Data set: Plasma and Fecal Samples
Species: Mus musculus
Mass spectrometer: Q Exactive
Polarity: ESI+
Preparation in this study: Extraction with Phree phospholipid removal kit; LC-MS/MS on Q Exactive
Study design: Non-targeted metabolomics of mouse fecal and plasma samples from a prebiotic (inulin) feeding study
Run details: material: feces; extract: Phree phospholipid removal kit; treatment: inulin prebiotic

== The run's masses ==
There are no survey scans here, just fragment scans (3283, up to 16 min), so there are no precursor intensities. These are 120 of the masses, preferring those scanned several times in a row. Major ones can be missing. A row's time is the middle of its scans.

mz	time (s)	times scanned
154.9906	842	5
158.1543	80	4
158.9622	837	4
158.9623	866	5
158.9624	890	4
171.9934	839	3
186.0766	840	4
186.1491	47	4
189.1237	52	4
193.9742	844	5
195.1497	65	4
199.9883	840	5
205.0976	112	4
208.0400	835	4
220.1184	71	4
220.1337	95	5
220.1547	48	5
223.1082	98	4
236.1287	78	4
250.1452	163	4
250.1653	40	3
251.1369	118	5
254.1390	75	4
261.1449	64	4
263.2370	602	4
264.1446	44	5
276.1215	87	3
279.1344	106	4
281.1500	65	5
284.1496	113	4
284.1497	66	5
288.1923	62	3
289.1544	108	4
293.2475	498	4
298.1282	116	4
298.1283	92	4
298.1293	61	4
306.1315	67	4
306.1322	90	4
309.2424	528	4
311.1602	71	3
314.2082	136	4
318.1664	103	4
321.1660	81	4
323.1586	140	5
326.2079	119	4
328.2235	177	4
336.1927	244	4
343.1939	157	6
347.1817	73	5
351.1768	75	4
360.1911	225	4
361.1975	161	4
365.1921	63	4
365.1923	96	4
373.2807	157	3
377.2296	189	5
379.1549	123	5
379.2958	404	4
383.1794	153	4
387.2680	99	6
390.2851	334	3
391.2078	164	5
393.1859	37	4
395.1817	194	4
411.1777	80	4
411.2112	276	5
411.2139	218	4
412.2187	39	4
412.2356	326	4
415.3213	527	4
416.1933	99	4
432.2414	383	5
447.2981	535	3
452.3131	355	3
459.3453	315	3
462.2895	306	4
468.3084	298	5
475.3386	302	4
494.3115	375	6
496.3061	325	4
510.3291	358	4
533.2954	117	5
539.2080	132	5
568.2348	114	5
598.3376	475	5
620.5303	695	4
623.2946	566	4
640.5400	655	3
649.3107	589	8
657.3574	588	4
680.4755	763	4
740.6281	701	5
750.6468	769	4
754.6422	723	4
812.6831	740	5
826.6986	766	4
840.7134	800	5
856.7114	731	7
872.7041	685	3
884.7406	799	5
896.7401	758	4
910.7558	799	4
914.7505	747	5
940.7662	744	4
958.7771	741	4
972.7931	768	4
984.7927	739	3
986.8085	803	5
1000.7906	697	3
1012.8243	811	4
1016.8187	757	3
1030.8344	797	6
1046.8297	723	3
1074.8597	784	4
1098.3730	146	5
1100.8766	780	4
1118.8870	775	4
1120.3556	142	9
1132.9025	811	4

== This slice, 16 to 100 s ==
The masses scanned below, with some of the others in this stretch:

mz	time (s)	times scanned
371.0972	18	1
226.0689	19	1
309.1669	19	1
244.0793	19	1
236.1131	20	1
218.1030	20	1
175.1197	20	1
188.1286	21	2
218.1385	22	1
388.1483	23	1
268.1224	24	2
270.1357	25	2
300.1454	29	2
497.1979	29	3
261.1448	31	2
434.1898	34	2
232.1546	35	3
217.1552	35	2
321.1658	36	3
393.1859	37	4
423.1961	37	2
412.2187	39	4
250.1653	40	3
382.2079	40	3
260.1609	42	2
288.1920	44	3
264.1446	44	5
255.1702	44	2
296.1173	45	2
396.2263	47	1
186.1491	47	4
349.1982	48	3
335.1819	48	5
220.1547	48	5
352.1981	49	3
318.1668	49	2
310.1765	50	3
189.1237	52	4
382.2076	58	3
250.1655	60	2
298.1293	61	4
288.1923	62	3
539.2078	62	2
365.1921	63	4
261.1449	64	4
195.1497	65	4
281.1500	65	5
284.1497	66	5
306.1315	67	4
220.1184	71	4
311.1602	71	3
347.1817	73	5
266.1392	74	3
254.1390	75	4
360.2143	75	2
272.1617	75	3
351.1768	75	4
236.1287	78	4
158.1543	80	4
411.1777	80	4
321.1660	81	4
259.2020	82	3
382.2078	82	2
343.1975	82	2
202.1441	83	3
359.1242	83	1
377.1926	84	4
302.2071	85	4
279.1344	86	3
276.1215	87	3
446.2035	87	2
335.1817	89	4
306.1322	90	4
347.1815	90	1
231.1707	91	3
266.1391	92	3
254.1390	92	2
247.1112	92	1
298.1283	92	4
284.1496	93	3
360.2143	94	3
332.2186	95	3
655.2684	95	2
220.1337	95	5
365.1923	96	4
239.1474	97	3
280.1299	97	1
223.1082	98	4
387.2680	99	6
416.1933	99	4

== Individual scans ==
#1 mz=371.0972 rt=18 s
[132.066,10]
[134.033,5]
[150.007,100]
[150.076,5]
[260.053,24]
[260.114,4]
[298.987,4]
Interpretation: Fragments with one fitting formula: 132.066 C5H10NO3+. Tentative formulas, best first: C13H21N2NaO7P+ 0.31.

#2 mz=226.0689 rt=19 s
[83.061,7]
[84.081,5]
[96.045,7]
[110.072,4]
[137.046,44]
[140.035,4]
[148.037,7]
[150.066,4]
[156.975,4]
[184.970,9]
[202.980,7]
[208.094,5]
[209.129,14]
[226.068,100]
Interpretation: The ion is C8H13NNaO5+. Another ion of the same compound would help confirm this. Confidence 0.98.
Fragment ions:
  84.081 C5H10N+ (loss of C3H3NaO5)
  96.045 C5H6NO+ (loss of C3H7NaO4)
  140.035 C6H6NO3+
  148.037 C6H7NNaO2+ (loss of C2H6O3)
  226.068 C8H13NNaO5+ (precursor)

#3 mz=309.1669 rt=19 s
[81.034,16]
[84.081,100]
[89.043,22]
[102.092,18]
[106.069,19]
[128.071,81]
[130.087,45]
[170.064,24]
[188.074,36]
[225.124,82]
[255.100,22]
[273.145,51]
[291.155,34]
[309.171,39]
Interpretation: Formula C12H24N2O7, ion [M+H]+. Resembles fructosyl-lysine (C(=O)(CNCCCCC(N)C(=O)O)C(O)C(O)C(O)CO) but not peak for peak; possibly an isomer. Class: Organic acids and derivatives / Carboxylic acids and derivatives.
Fragment ions:
  81.034 C5H5O+
  84.081 C5H10N+
  128.071 C6H10NO2+ (loss of C6H15NO5)
  130.087 C6H12NO2+ (loss of C6H13NO5)
  225.124 C11H17N2O3+
  273.145 C12H21N2O5+ (loss of 2 H2O)
  291.155 C12H23N2O6+ (loss of H2O)

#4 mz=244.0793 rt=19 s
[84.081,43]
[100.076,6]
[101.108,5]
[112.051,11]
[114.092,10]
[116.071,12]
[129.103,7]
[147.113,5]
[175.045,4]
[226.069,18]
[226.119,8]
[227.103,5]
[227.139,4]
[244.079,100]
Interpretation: C8H15NNaO6+; most likely C8H15NO6 as [M+Na]+. No structure assigned. Confidence 0.96.
Chance of each structure for C8H15NO6 [M+Na]+:
  N-Acetyl-D-Mannosamine, CC(=O)NC(C=O)C(O)C(O)C(O)CO (0.18)
  N-acetylglucosamine, CC(=O)NC1C(O)OC(CO)C(O)C1O (0.10)
  other (0.72)
Fragment ions:
  84.081 C5H10N+ (loss of C3H5NaO6)
  100.076 C5H10NO+ (loss of C3H5NaO5)
  114.092 C6H12NO+ (loss of C2H3NaO5)
  116.071 C5H10NO2+ (loss of C3H5NaO4)
  226.069 C8H13NNaO5+ (loss of H2O)
  244.079 C8H15NNaO6+ (precursor)

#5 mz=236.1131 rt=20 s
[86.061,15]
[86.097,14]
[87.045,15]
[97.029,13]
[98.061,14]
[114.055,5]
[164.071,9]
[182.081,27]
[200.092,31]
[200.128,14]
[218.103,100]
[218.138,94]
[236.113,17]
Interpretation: C9H18NO6+; most likely C9H17NO6 as [M+H]+. No structure assigned. Confidence 0.98. Likely class: Carboxylic acids and derivatives.
Fragment ions:
  86.061 C4H8NO+ (loss of C5H10O5)
  86.097 C5H12N+ (loss of C4H6O6)
  87.045 C4H7O2+ (loss of C5H11NO4)
  97.029 C5H5O2+
  98.061 C5H8NO+ (loss of C4H10O5)
  114.055 C5H8NO2+ (loss of C4H10O4)
  164.071 C9H10NO2+
  182.081 C9H12NO3+ (loss of 3 H2O)
  200.092 C9H14NO4+ (loss of 2 H2O)
  218.103 C9H16NO5+ (loss of H2O)
  236.113 C9H18NO6+ (precursor)

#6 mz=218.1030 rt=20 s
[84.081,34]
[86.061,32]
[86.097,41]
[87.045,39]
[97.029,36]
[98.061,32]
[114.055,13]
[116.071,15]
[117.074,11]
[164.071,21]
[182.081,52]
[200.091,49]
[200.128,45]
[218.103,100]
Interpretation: Elutes with scan 5, and the two masses fit one molecule, C9H17NO6, as [M+H]+ there and [M+H-H2O]+ here. That would make the ion C9H16NO5+.
Fragment ions:
  84.081 C5H10N+ (loss of C4H6O5)
  86.061 C4H8NO+ (loss of C5H8O4)
  86.097 C5H12N+ (loss of C4H4O5)
  87.045 C4H7O2+ (loss of C5H9NO3)
  97.029 C5H5O2+ (loss of C4H11NO3)
  98.061 C5H8NO+ (loss of C4H8O4)
  114.055 C5H8NO2+ (loss of C4H8O3)
  116.071 C5H10NO2+ (loss of C4H6O3)
  164.071 C9H10NO2+ (loss of 3 H2O)
  182.081 C9H12NO3+ (loss of 2 H2O)
  218.103 C9H16NO5+ (precursor)

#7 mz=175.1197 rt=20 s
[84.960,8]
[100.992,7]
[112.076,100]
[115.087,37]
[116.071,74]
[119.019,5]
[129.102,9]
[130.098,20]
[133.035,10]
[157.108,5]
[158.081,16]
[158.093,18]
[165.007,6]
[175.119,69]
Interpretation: The ion is C6H15N4O2+. Confidence 1.00. Likely class: Carboxylic acids and derivatives. May be an in-source fragment.
Fragment ions:
  115.087 C5H11N2O+ (loss of CH4N2O)
  116.071 C5H10NO2+ (loss of CH5N3)
  130.098 C5H12N3O+ (loss of CH3NO)
  157.108 C6H13N4O+ (loss of H2O)
  158.093 C6H12N3O2+ (loss of NH3)
  175.119 C6H15N4O2+ (precursor)

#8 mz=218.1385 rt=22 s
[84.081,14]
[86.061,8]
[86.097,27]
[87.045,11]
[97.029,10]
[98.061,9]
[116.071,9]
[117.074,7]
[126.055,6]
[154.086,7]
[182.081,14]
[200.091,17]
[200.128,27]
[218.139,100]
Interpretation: Ion formula probably C10H20NO4+. Confidence 0.83.
Chance of each structure for C10H21NO5 [M+H-H2O]+:
  2-(butylamino)-3,4,5,6-tetrahydroxyhexanal, CCCCNC(C=O)C(O)C(O)C(O)CO (0.39)
  CC(C)CC(NCC(O)C(O)CO)C(=O)O (0.04)
  CC(C)CNC(C=O)C(O)C(O)C(O)CO (in silico) (0.03)
  other (0.54)
Fragment ions:
  84.081 C5H10N+ (loss of C5H10O4)
  86.061 C4H8NO+ (loss of C6H12O3)
  86.097 C5H12N+ (loss of C5H8O4)
  87.045 C4H7O2+ (loss of C6H13NO2)
  97.029 C5H5O2+
  98.061 C5H8NO+ (loss of C5H12O3)
  116.071 C5H10NO2+ (loss of C5H10O2)
  154.086 C8H12NO2+
  200.128 C10H18NO3+ (loss of H2O)
  218.139 C10H20NO4+ (precursor)

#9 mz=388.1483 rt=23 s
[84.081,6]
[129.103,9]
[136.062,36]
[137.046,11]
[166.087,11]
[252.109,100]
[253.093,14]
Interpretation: Fragments with one fitting formula: 137.046 C5H5N4O+, 136.062 C5H6N5+, 129.103 C6H13N2O+, 84.081 C5H10N+. Often a marker: 136.062 (protonated adenine); isomers are possible.

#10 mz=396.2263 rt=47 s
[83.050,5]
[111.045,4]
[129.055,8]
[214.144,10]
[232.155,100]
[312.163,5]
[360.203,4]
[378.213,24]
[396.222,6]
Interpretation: Fragments with one fitting formula: 129.055 C6H9O3+, 83.050 C5H7O+. Tentative formulas, best first: C21H31N3NaO3+ 0.10.

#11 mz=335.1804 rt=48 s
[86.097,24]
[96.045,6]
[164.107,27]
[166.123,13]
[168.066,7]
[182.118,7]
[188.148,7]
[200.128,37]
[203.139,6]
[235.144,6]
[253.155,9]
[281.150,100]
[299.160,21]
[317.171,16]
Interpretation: C14H27N2O7+; most likely C14H26N2O7 as [M+H]+. No structure assigned. A better scan would help confirm this. Confidence 0.88.
Fragment ions:
  86.097 C5H12N+
  96.045 C5H6NO+
  164.107 C10H14NO+
  166.123 C10H16NO+ (loss of C4H11NO6)
  168.066 C8H10NO3+
  182.118 C10H16NO2+ (loss of C4H11NO5)
  200.128 C10H18NO3+ (loss of C4H9NO4)
  203.139 C9H19N2O3+ (loss of C5H8O4)
  235.144 C13H19N2O2+
  253.155 C13H21N2O3+
  281.150 C14H21N2O4+ (loss of 3 H2O)
  299.160 C14H23N2O5+ (loss of 2 H2O)
  317.171 C14H25N2O6+ (loss of H2O)

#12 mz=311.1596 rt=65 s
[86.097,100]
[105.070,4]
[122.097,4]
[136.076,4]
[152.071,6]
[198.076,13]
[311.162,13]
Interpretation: The ion is C15H23N2O5+. Confidence 1.00. Likely class: Carboxylic acids and derivatives.
Fragment ions:
  86.097 C5H12N+
  105.070 C8H9+
  122.097 C8H12N+ (loss of C7H11NO5)
  136.076 C8H10NO+ (loss of C7H13NO4)
  152.071 C8H10NO2+ (loss of C7H13NO3)
  198.076 C9H12NO4+ (loss of C6H11NO)
  311.162 C15H23N2O5+ (precursor)

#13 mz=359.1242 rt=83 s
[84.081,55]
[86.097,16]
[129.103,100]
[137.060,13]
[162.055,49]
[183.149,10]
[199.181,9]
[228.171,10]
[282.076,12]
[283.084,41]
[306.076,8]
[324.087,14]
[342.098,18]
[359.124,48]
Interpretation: Ion formula probably C18H19N2O6+. Confidence 0.78.
Fragment ions:
  84.081 C5H10N+
  86.097 C5H12N+
  129.103 C6H13N2O+
  137.060 C8H9O2+
  162.055 C9H8NO2+ (loss of C9H11NO4)
  282.076 C16H12NO4+ (loss of C2H7NO2)
  283.084 C16H13NO4+•
  306.076 C18H12NO4+ (loss of 2 H2O + NH3)
  324.087 C18H14NO5+ (loss of H2O + NH3)
  342.098 C18H16NO6+ (loss of NH3)
  359.124 C18H19N2O6+ (precursor)

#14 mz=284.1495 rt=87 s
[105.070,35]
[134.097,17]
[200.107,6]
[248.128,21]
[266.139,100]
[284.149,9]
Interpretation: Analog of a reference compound (OCC(O)C(O)C(O)C(CO)NCCc1ccccc1); mass difference -2.0157, -H2. 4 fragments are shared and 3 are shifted. Formula C14H21NO5, [M+H]+. Probably two fewer hydrogens (one more ring or double bond); the site is not known.
Fragment ions:
  105.070 C8H9+ (loss of C6H13NO5)
  134.097 C9H12N+ (loss of C5H10O5)
  248.128 C14H18NO3+ (loss of 2 H2O)
  266.139 C14H20NO4+ (loss of H2O)
  284.149 C14H22NO5+ (precursor)

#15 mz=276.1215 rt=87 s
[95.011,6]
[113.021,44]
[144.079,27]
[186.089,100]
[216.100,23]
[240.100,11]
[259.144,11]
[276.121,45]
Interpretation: C13H19NNaO4+; most likely C13H19NO4 as [M+Na]+. No structure assigned. Confidence 0.99. Likely class: Benzene and substituted derivatives.
Fragment ions:
  95.011 C3H4NaO2+ (loss of C10H15NO2)
  113.021 C3H6NaO3+ (loss of C10H13NO)
  144.079 C8H11NNa+ (loss of C5H8O4)
  186.089 C10H13NNaO+ (loss of C3H6O3)
  216.100 C11H15NNaO2+ (loss of C2H4O2)
  276.121 C13H19NNaO4+ (precursor)

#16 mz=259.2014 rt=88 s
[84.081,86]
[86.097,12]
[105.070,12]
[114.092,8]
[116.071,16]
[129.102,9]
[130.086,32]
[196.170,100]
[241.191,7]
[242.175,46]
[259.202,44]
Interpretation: C13H27N2O3+; most likely C13H26N2O3 as [M+H]+. No structure assigned. Confidence 0.92. Likely class: Carboxylic acids and derivatives.
Fragment ions:
  84.081 C5H10N+ (loss of C8H17NO3)
  86.097 C5H12N+ (loss of C8H15NO3)
  105.070 C8H9+
  114.092 C6H12NO+ (loss of C7H15NO2)
  116.071 C5H10NO2+ (loss of C8H17NO)
  129.102 C6H13N2O+ (loss of C7H14O2)
  130.086 C6H12NO2+ (loss of C7H15NO)
  196.170 C12H22NO+ (loss of CH5NO2)
  241.191 C13H25N2O2+ (loss of H2O)
  242.175 C13H24NO3+ (loss of NH3)
  259.202 C13H27N2O3+ (precursor)

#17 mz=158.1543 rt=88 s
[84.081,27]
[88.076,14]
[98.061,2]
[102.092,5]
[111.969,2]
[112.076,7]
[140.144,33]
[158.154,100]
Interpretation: C9H20NO+; most likely C9H19NO as [M+H]+. No structure assigned. Confidence 0.99.
Chance of each structure for C9H19NO [M+H]+:
  N-pentylbutanamide, CCCCCNC(=O)CCC (0.10)
  other (0.90)
Fragment ions:
  84.081 C5H10N+ (loss of C4H10O)
  88.076 C4H10NO+ (loss of C5H10)
  102.092 C5H12NO+ (loss of C4H8)
  140.144 C9H18N+ (loss of H2O)
  158.154 C9H20NO+ (precursor)

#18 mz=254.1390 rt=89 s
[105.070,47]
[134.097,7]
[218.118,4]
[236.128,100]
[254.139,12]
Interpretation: Comes out with scan 15, and the two masses fit one molecule, C13H19NO4, as [M+Na]+ there and [M+H]+ here. The ion is then C13H20NO4+.
Fragment ions:
  105.070 C8H9+ (loss of C5H11NO4)
  134.097 C9H12N+ (loss of C4H8O4)
  218.118 C13H16NO2+ (loss of 2 H2O)
  236.128 C13H18NO3+ (loss of H2O)
  254.139 C13H20NO4+ (precursor)

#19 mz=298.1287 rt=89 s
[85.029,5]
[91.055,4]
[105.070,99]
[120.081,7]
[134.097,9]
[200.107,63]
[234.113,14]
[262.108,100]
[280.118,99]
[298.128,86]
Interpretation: C14H20NO6+; most likely C14H19NO6 as [M+H]+. No structure assigned. Confidence 0.98. Likely class: Organooxygen compounds.
Chance of each structure for C14H19NO6 [M+H]+:
  O=C(NCCc1ccccc1)C1OC(O)C(O)C(O)C1O (in silico) (0.17)
  Phenethylamine glucuronide, O=C(O)C1OC(NCCc2ccccc2)C(O)C(O)C1O (0.05)
  O=CC(O)C(O)C(O)C(O)C(=O)NCCc1ccccc1 (in silico) (0.04)
  other (0.74)
Fragment ions:
  85.029 C4H5O2+
  91.055 C7H7+
  105.070 C8H9+ (loss of C6H11NO6)
  120.081 C8H10N+ (loss of C6H10O6)
  134.097 C9H12N+ (loss of C5H8O6)
  200.107 C13H14NO+
  234.113 C13H16NO3+ (loss of CH2O2 + H2O)
  262.108 C14H16NO4+ (loss of 2 H2O)
  280.118 C14H18NO5+ (loss of H2O)
  298.128 C14H20NO6+ (precursor)

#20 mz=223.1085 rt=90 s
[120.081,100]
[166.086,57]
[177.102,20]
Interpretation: Glycyl-L-phenylalanine, C11H14N2O3, [M+H]+, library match (level 2). SMILES NCC(=O)NC(Cc1ccccc1)C(=O)O. Class: Carboxylic acids and derivatives.
Fragment ions:
  120.081 C8H10N+ phenylalanine immonium
  166.086 C9H12NO2+ from *NC(Cc1ccccc1)C(=O)O
  177.102 C10H13N2O+ (loss of CH2O2)

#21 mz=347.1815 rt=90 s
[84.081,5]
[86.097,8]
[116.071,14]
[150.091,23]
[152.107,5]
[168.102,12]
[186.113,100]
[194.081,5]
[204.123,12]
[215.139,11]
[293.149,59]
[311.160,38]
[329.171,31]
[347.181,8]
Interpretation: Ion formula probably C15H27N2O7+. Confidence 0.76. Likely class: Carboxylic acids and derivatives.
Fragment ions:
  84.081 C5H10N+
  86.097 C5H12N+
  116.071 C5H10NO2+
  150.091 C9H12NO+ (loss of C6H15NO6)
  152.107 C9H14NO+ (loss of C6H13NO6)
  168.102 C9H14NO2+ (loss of C6H13NO5)
  186.113 C9H16NO3+ (loss of C6H11NO4)
  204.123 C9H18NO4+ (loss of C6H9NO3)
  215.139 C10H19N2O3+ (loss of C5H8O4)
  293.149 C15H21N2O4+ (loss of 3 H2O)
  311.160 C15H23N2O5+ (loss of 2 H2O)
  329.171 C15H25N2O6+ (loss of H2O)
  347.181 C15H27N2O7+ (precursor)

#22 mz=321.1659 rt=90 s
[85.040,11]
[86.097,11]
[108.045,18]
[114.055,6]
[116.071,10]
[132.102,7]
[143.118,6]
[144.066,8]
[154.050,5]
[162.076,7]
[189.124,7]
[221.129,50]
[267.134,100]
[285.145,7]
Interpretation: C13H25N2O7+; most likely C13H24N2O7 as [M+H]+. No structure assigned. Confidence 0.93.
Fragment ions:
  85.040 C3H5N2O+
  86.097 C5H12N+
  108.045 C6H6NO+
  114.055 C5H8NO2+
  116.071 C5H10NO2+
  132.102 C6H14NO2+ (loss of C7H11NO5)
  143.118 C7H15N2O+ (loss of C6H10O6)
  144.066 C6H10NO3+ (loss of C7H15NO4)
  154.050 C7H8NO3+
  162.076 C6H12NO4+ (loss of C7H13NO3)
  189.124 C8H17N2O3+ (loss of C5H8O4)
  221.129 C12H17N2O2+
  267.134 C13H19N2O4+ (loss of 3 H2O)
  285.145 C13H21N2O5+ (loss of 2 H2O)

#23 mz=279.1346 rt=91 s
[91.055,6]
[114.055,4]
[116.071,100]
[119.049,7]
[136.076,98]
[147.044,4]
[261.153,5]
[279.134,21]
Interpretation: Putatively tyrosyl-proline (C14H18N2O4, [M+H]+): NC(Cc1ccc(O)cc1)C(=O)N1CCCC1C(=O)O.
Fragment ions:
  91.055 C7H7+ benzyl/tropylium
  114.055 C5H8NO2+ from *N1CCCC1C(=O)O
  116.071 C5H10NO2+ from *N1CCCC1C(=O)O
  119.049 C8H7O+ (loss of C6H12N2O3)
  136.076 C8H10NO+ tyrosine immonium
  147.044 C9H7O2+ (loss of C5H12N2O2)
  279.134 C14H19N2O4+ (precursor)

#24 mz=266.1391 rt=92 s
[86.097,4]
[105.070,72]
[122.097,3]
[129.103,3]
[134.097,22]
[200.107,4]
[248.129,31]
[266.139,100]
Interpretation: Comes out with scan 14, and the two masses fit one molecule, C14H21NO5, as [M+H]+ there and [M+H-H2O]+ here. So this ion is probably C14H20NO4+.
Fragment ions:
  105.070 C8H9+ (loss of C6H11NO4)
  122.097 C8H12N+ (loss of C6H8O4)
  134.097 C9H12N+ (loss of C5H8O4)
  248.129 C14H18NO3+ (loss of H2O)
  266.139 C14H20NO4+ (precursor)

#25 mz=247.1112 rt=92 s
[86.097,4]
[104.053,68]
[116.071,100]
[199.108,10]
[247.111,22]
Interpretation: The ion is C10H19N2O3S+. Confidence 1.00. Likely class: Carboxylic acids and derivatives.
Fragment ions:
  86.097 C5H12N+ (loss of C5H7NO3S)
  104.053 C4H10NS+ (loss of C6H9NO3)
  116.071 C5H10NO2+ (loss of C5H9NOS)
  199.108 C9H15N2O3+ (loss of CH4S)
  247.111 C10H19N2O3S+ (precursor)

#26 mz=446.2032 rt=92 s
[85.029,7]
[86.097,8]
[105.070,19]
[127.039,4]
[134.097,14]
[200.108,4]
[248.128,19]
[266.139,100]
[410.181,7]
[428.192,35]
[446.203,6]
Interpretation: C20H32NO10+; most likely C20H31NO10 as [M+H]+. No structure assigned. Confidence 0.99. Likely class: Organooxygen compounds.
Fragment ions:
  85.029 C4H5O2+
  86.097 C5H12N+
  105.070 C8H9+
  127.039 C6H7O3+
  134.097 C9H12N+
  200.108 C13H14NO+
  248.128 C14H18NO3+ (loss of C6H14O7)
  266.139 C14H20NO4+ (loss of C6H12O6)
  410.181 C20H28NO8+ (loss of 2 H2O)
  428.192 C20H30NO9+ (loss of H2O)
  446.203 C20H32NO10+ (precursor)

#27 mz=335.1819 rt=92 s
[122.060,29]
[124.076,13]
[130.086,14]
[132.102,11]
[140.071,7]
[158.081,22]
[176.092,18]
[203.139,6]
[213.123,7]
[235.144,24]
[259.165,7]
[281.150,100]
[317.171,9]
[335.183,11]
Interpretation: C14H27N2O7+; most likely C14H26N2O7 as [M+H]+. No structure assigned. Confidence 0.86.
Fragment ions:
  122.060 C7H8NO+
  124.076 C7H10NO+
  130.086 C6H12NO2+
  132.102 C6H14NO2+
  140.071 C7H10NO2+ (loss of C7H17NO5)
  158.081 C7H12NO3+ (loss of C7H15NO4)
  176.092 C7H14NO4+ (loss of C7H13NO3)
  203.139 C9H19N2O3+ (loss of C5H8O4)
  213.123 C10H17N2O3+ (loss of C4H10O4)
  235.144 C13H19N2O2+
  259.165 C12H23N2O4+ (loss of C2H4O3)
  281.150 C14H21N2O4+ (loss of 3 H2O)
  317.171 C14H25N2O6+ (loss of H2O)
  335.183 C14H27N2O7+ (precursor)

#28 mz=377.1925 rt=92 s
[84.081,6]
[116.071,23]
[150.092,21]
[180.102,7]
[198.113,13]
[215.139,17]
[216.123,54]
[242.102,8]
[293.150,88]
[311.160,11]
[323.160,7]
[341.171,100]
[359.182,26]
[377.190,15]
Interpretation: The ion is C16H29N2O8+. Confidence 0.99. Likely class: Carboxylic acids and derivatives.
Fragment ions:
  84.081 C5H10N+
  116.071 C5H10NO2+
  150.092 C9H12NO+
  180.102 C10H14NO2+ (loss of C6H15NO6)
  198.113 C10H16NO3+ (loss of C6H13NO5)
  215.139 C10H19N2O3+ (loss of C6H10O5)
  216.123 C10H18NO4+ (loss of C6H11NO4)
  242.102 C11H16NO5+ (loss of C5H13NO3)
  293.150 C15H21N2O4+
  311.160 C15H23N2O5+
  323.160 C16H23N2O5+ (loss of 3 H2O)
  341.171 C16H25N2O6+ (loss of 2 H2O)
  359.182 C16H27N2O7+ (loss of H2O)
  377.190 C16H29N2O8+ (precursor)

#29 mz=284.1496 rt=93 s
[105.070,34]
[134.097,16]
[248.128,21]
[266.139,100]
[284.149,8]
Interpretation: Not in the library, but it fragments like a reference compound (OCC(O)C(O)C(O)C(CO)NCCc1ccccc1) offset by -2.0157 = -H2. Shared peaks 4, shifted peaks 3. So [M+H]+ of C14H21NO5. Probably two fewer hydrogens (one more ring or double bond); the site is not known.
Fragment ions:
  105.070 C8H9+ (loss of C6H13NO5)
  134.097 C9H12N+ (loss of C5H10O5)
  248.128 C14H18NO3+ (loss of 2 H2O)
  266.139 C14H20NO4+ (loss of H2O)
  284.149 C14H22NO5+ (precursor)

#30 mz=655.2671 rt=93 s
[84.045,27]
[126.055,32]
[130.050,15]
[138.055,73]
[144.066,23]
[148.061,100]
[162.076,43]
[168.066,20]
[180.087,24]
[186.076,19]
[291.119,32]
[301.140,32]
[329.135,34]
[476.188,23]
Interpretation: C25H43N4O16+; most likely C25H42N4O16 as [M+H]+. No structure assigned. Confidence 0.97. Likely class: Saccharolipids.
Fragment ions:
  84.045 C4H6NO+
  126.055 C6H8NO2+
  130.050 C5H8NO3+
  138.055 C7H8NO2+
  144.066 C6H10NO3+
  148.061 C5H10NO4+
  162.076 C6H12NO4+
  168.066 C8H10NO3+
  180.087 C6H14NO5+
  186.076 C8H12NO4+
  291.119 C11H19N2O7+
  301.140 C13H21N2O6+
  329.135 C14H21N2O7+
  476.188 C19H30N3O11+ (loss of C6H13NO5)

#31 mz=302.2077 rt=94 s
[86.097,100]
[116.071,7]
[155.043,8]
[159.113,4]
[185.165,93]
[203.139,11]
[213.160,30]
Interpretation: C14H28N3O4+; most likely C14H27N3O4 as [M+H]+. No structure assigned. Confidence 0.97. Likely class: Polypeptides.
Fragment ions:
  86.097 C5H12N+
  116.071 C5H10NO2+ (loss of C9H18N2O2)
  159.113 C7H15N2O2+ (loss of C7H13NO2)
  185.165 C10H21N2O+ (loss of C4H7NO3)
  203.139 C9H19N2O3+ (loss of C5H9NO)
  213.160 C11H21N2O2+ (loss of C3H7NO2)

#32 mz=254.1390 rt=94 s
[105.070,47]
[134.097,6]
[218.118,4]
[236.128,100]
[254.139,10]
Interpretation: Comes out with scan 15, and the two masses fit one molecule, C13H19NO4, as [M+Na]+ there and [M+H]+ here. That would make the ion C13H20NO4+.
Fragment ions:
  105.070 C8H9+ (loss of C5H11NO4)
  134.097 C9H12N+ (loss of C4H8O4)
  218.118 C13H16NO2+ (loss of 2 H2O)
  236.128 C13H18NO3+ (loss of H2O)
  254.139 C13H20NO4+ (precursor)

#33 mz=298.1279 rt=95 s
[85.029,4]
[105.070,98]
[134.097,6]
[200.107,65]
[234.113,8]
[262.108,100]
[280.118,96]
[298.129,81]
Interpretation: C14H20NO6+; most likely C14H19NO6 as [M+H]+. No structure assigned. Confidence 0.71.
Fragment ions:
  85.029 C4H5O2+
  105.070 C8H9+ (loss of C6H11NO6)
  134.097 C9H12N+ (loss of C5H8O6)
  200.107 C13H14NO+
  234.113 C13H16NO3+ (loss of CH2O2 + H2O)
  262.108 C14H16NO4+ (loss of 2 H2O)
  280.118 C14H18NO5+ (loss of H2O)
  298.129 C14H20NO6+ (precursor)

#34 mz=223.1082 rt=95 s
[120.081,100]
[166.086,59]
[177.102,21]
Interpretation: Neutral formula C11H14N2O3 ([M+H]+); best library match Glycyl-L-phenylalanine, SMILES NCC(=O)NC(Cc1ccccc1)C(=O)O. Isomers are not excluded.
Fragment ions:
  120.081 C8H10N+ phenylalanine immonium
  166.086 C9H12NO2+ from *NC(Cc1ccccc1)C(=O)O
  177.102 C10H13N2O+ (loss of CH2O2)

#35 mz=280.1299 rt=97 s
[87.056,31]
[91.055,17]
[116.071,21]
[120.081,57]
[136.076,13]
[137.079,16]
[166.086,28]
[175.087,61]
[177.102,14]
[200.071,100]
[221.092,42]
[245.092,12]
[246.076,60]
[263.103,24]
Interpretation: asparaginyl-phenylalanine, C13H17N3O4, [M+H]+, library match (level 2). SMILES NC(=O)CC(N)C(=O)NC(Cc1ccccc1)C(=O)O.
Fragment ions:
  87.056 C3H7N2O+ (loss of C10H11NO3)
  91.055 C7H7+ benzyl/tropylium
  120.081 C8H10N+ phenylalanine immonium
  166.086 C9H12NO2+ from *NC(Cc1ccccc1)C(=O)O
  175.087 C10H11N2O+ (loss of C3H7NO3)
  177.102 C10H13N2O+ (loss of C3H5NO3)
  200.071 C12H10NO2+
  221.092 C11H13N2O3+ from *C(N)C(=O)NC(Cc1ccccc1)C(=O)O
  245.092 C13H13N2O3+ (loss of H2O + NH3)
  263.103 C13H15N2O4+ (loss of NH3)

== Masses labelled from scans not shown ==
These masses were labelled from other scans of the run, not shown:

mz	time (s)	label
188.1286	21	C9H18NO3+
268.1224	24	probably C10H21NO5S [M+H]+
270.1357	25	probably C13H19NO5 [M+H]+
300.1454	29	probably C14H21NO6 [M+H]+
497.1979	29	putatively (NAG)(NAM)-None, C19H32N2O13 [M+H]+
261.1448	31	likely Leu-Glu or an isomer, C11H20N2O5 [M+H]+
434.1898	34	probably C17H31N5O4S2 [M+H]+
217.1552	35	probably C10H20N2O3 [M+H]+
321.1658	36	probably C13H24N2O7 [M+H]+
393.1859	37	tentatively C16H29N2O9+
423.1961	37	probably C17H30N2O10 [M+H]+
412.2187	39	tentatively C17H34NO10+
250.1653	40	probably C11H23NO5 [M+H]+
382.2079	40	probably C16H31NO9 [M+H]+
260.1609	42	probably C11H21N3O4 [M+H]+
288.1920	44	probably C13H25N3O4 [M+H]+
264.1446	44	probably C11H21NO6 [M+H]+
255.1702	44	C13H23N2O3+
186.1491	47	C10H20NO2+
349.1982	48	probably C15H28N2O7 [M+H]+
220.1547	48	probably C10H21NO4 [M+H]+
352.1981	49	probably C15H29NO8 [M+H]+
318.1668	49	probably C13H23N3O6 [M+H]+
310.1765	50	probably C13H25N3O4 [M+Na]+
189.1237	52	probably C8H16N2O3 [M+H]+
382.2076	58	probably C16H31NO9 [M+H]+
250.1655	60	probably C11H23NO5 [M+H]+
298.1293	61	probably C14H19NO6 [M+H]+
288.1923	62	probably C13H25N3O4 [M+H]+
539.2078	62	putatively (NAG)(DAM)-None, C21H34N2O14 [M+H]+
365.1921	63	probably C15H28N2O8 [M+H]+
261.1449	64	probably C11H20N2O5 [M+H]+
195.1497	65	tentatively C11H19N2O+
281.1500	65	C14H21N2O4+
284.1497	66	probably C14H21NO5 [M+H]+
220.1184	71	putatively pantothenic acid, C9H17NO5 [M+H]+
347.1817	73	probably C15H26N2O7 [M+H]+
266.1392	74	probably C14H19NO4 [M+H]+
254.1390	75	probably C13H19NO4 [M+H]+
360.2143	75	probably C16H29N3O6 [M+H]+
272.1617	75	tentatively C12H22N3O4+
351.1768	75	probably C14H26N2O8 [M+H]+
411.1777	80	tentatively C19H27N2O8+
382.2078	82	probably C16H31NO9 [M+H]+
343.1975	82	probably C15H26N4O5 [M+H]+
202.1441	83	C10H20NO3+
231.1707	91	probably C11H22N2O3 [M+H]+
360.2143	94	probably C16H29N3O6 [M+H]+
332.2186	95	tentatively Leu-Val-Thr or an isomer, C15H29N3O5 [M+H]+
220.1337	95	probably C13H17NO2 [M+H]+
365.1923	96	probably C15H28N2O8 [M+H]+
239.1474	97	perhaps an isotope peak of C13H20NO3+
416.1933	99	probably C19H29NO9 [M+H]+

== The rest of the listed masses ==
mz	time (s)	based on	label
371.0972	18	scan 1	unlabelled
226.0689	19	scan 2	probably C8H13NNaO5+
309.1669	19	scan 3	tentatively fructosyl-lysine or an isomer, C12H24N2O7 [M+H]+
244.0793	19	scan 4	probably C8H15NO6 [M+Na]+
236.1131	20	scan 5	probably C9H17NO6 [M+H]+
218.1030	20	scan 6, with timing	probably [M+H-H2O]+ of the molecule that gives 236.1131 (C9H17NO6)
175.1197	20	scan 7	C6H15N4O2+
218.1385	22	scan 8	tentatively C10H20NO4+
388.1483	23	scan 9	unlabelled
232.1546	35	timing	probably [M+H-H2O]+ of the molecule that gives 250.1653 (C11H23NO5)
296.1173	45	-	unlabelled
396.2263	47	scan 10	unlabelled
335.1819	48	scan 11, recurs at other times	probably C14H26N2O7 [M+H]+ (perhaps background, or a peak's tail)
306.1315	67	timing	probably [M+Na]+ of the molecule that gives 284.1497 (C14H21NO5)
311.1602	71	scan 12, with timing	probably [M+H-2H2O]+ of the molecule that gives 347.1817 (C15H26N2O7)
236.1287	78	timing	probably [M+H-H2O]+ of the molecule that gives 254.1390 (C13H19NO4)
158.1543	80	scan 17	probably C9H19NO [M+H]+
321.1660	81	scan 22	probably C13H24N2O7 [M+H]+
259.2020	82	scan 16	probably C13H26N2O3 [M+H]+
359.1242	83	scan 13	tentatively C18H19N2O6+
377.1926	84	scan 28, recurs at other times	C16H29N2O8+ (perhaps background, or a peak's tail)
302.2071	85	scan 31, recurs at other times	probably C14H27N3O4 [M+H]+ (perhaps background, or a peak's tail)
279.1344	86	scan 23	putatively tyrosyl-proline, C14H18N2O4 [M+H]+
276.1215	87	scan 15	probably C13H19NO4 [M+Na]+
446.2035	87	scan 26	probably C20H31NO10 [M+H]+
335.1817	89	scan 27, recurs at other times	probably C14H26N2O7 [M+H]+ (perhaps background, or a peak's tail)
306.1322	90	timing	probably [M+Na]+ of the molecule that gives 284.1496 (C14H21NO5)
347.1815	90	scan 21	tentatively C15H27N2O7+
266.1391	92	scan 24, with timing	probably [M+H-H2O]+ of the molecule that gives 284.1496 (C14H21NO5)
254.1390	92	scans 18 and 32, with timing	probably [M+H]+ of the molecule that gives 276.1215 (C13H19NO4)
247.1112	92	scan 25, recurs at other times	C10H19N2O3S+ (perhaps background, or a peak's tail)
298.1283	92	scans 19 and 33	probably C14H19NO6 [M+H]+
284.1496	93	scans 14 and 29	probably C14H21NO5 [M+H]+
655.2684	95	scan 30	probably C25H42N4O16 [M+H]+
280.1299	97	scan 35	putatively asparaginyl-phenylalanine, C13H17N3O4 [M+H]+
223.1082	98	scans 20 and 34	putatively Glycyl-L-phenylalanine, C11H14N2O3 [M+H]+
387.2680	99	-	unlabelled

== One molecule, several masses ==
- At 20 s, 2 masses probably come from one molecule, C9H17NO6: 236.1131 [M+H]+ and 218.1030 [M+H-H2O]+.
- At 40 s, 2 masses probably come from one molecule, C11H23NO5: 250.1653 [M+H]+ and 232.1546 [M+H-H2O]+.
- At 66 s, 2 masses probably come from one molecule, C14H21NO5: 284.1497 [M+H]+ and 306.1315 [M+Na]+.
- At 73 s, 2 masses probably come from one molecule, C15H26N2O7: 347.1817 [M+H]+ and 311.1602 [M+H-2H2O]+.
- At 75 s, 2 masses probably come from one molecule, C13H19NO4: 254.1390 [M+H]+ and 236.1287 [M+H-H2O]+.
- At 87 s, 2 masses probably come from one molecule, C13H19NO4: 276.1215 [M+Na]+ and 254.1390 [M+H]+.
- At 93 s, 3 masses probably come from one molecule, C14H21NO5: 284.1496 [M+H]+, 306.1322 [M+Na]+ and 266.1391 [M+H-H2O]+.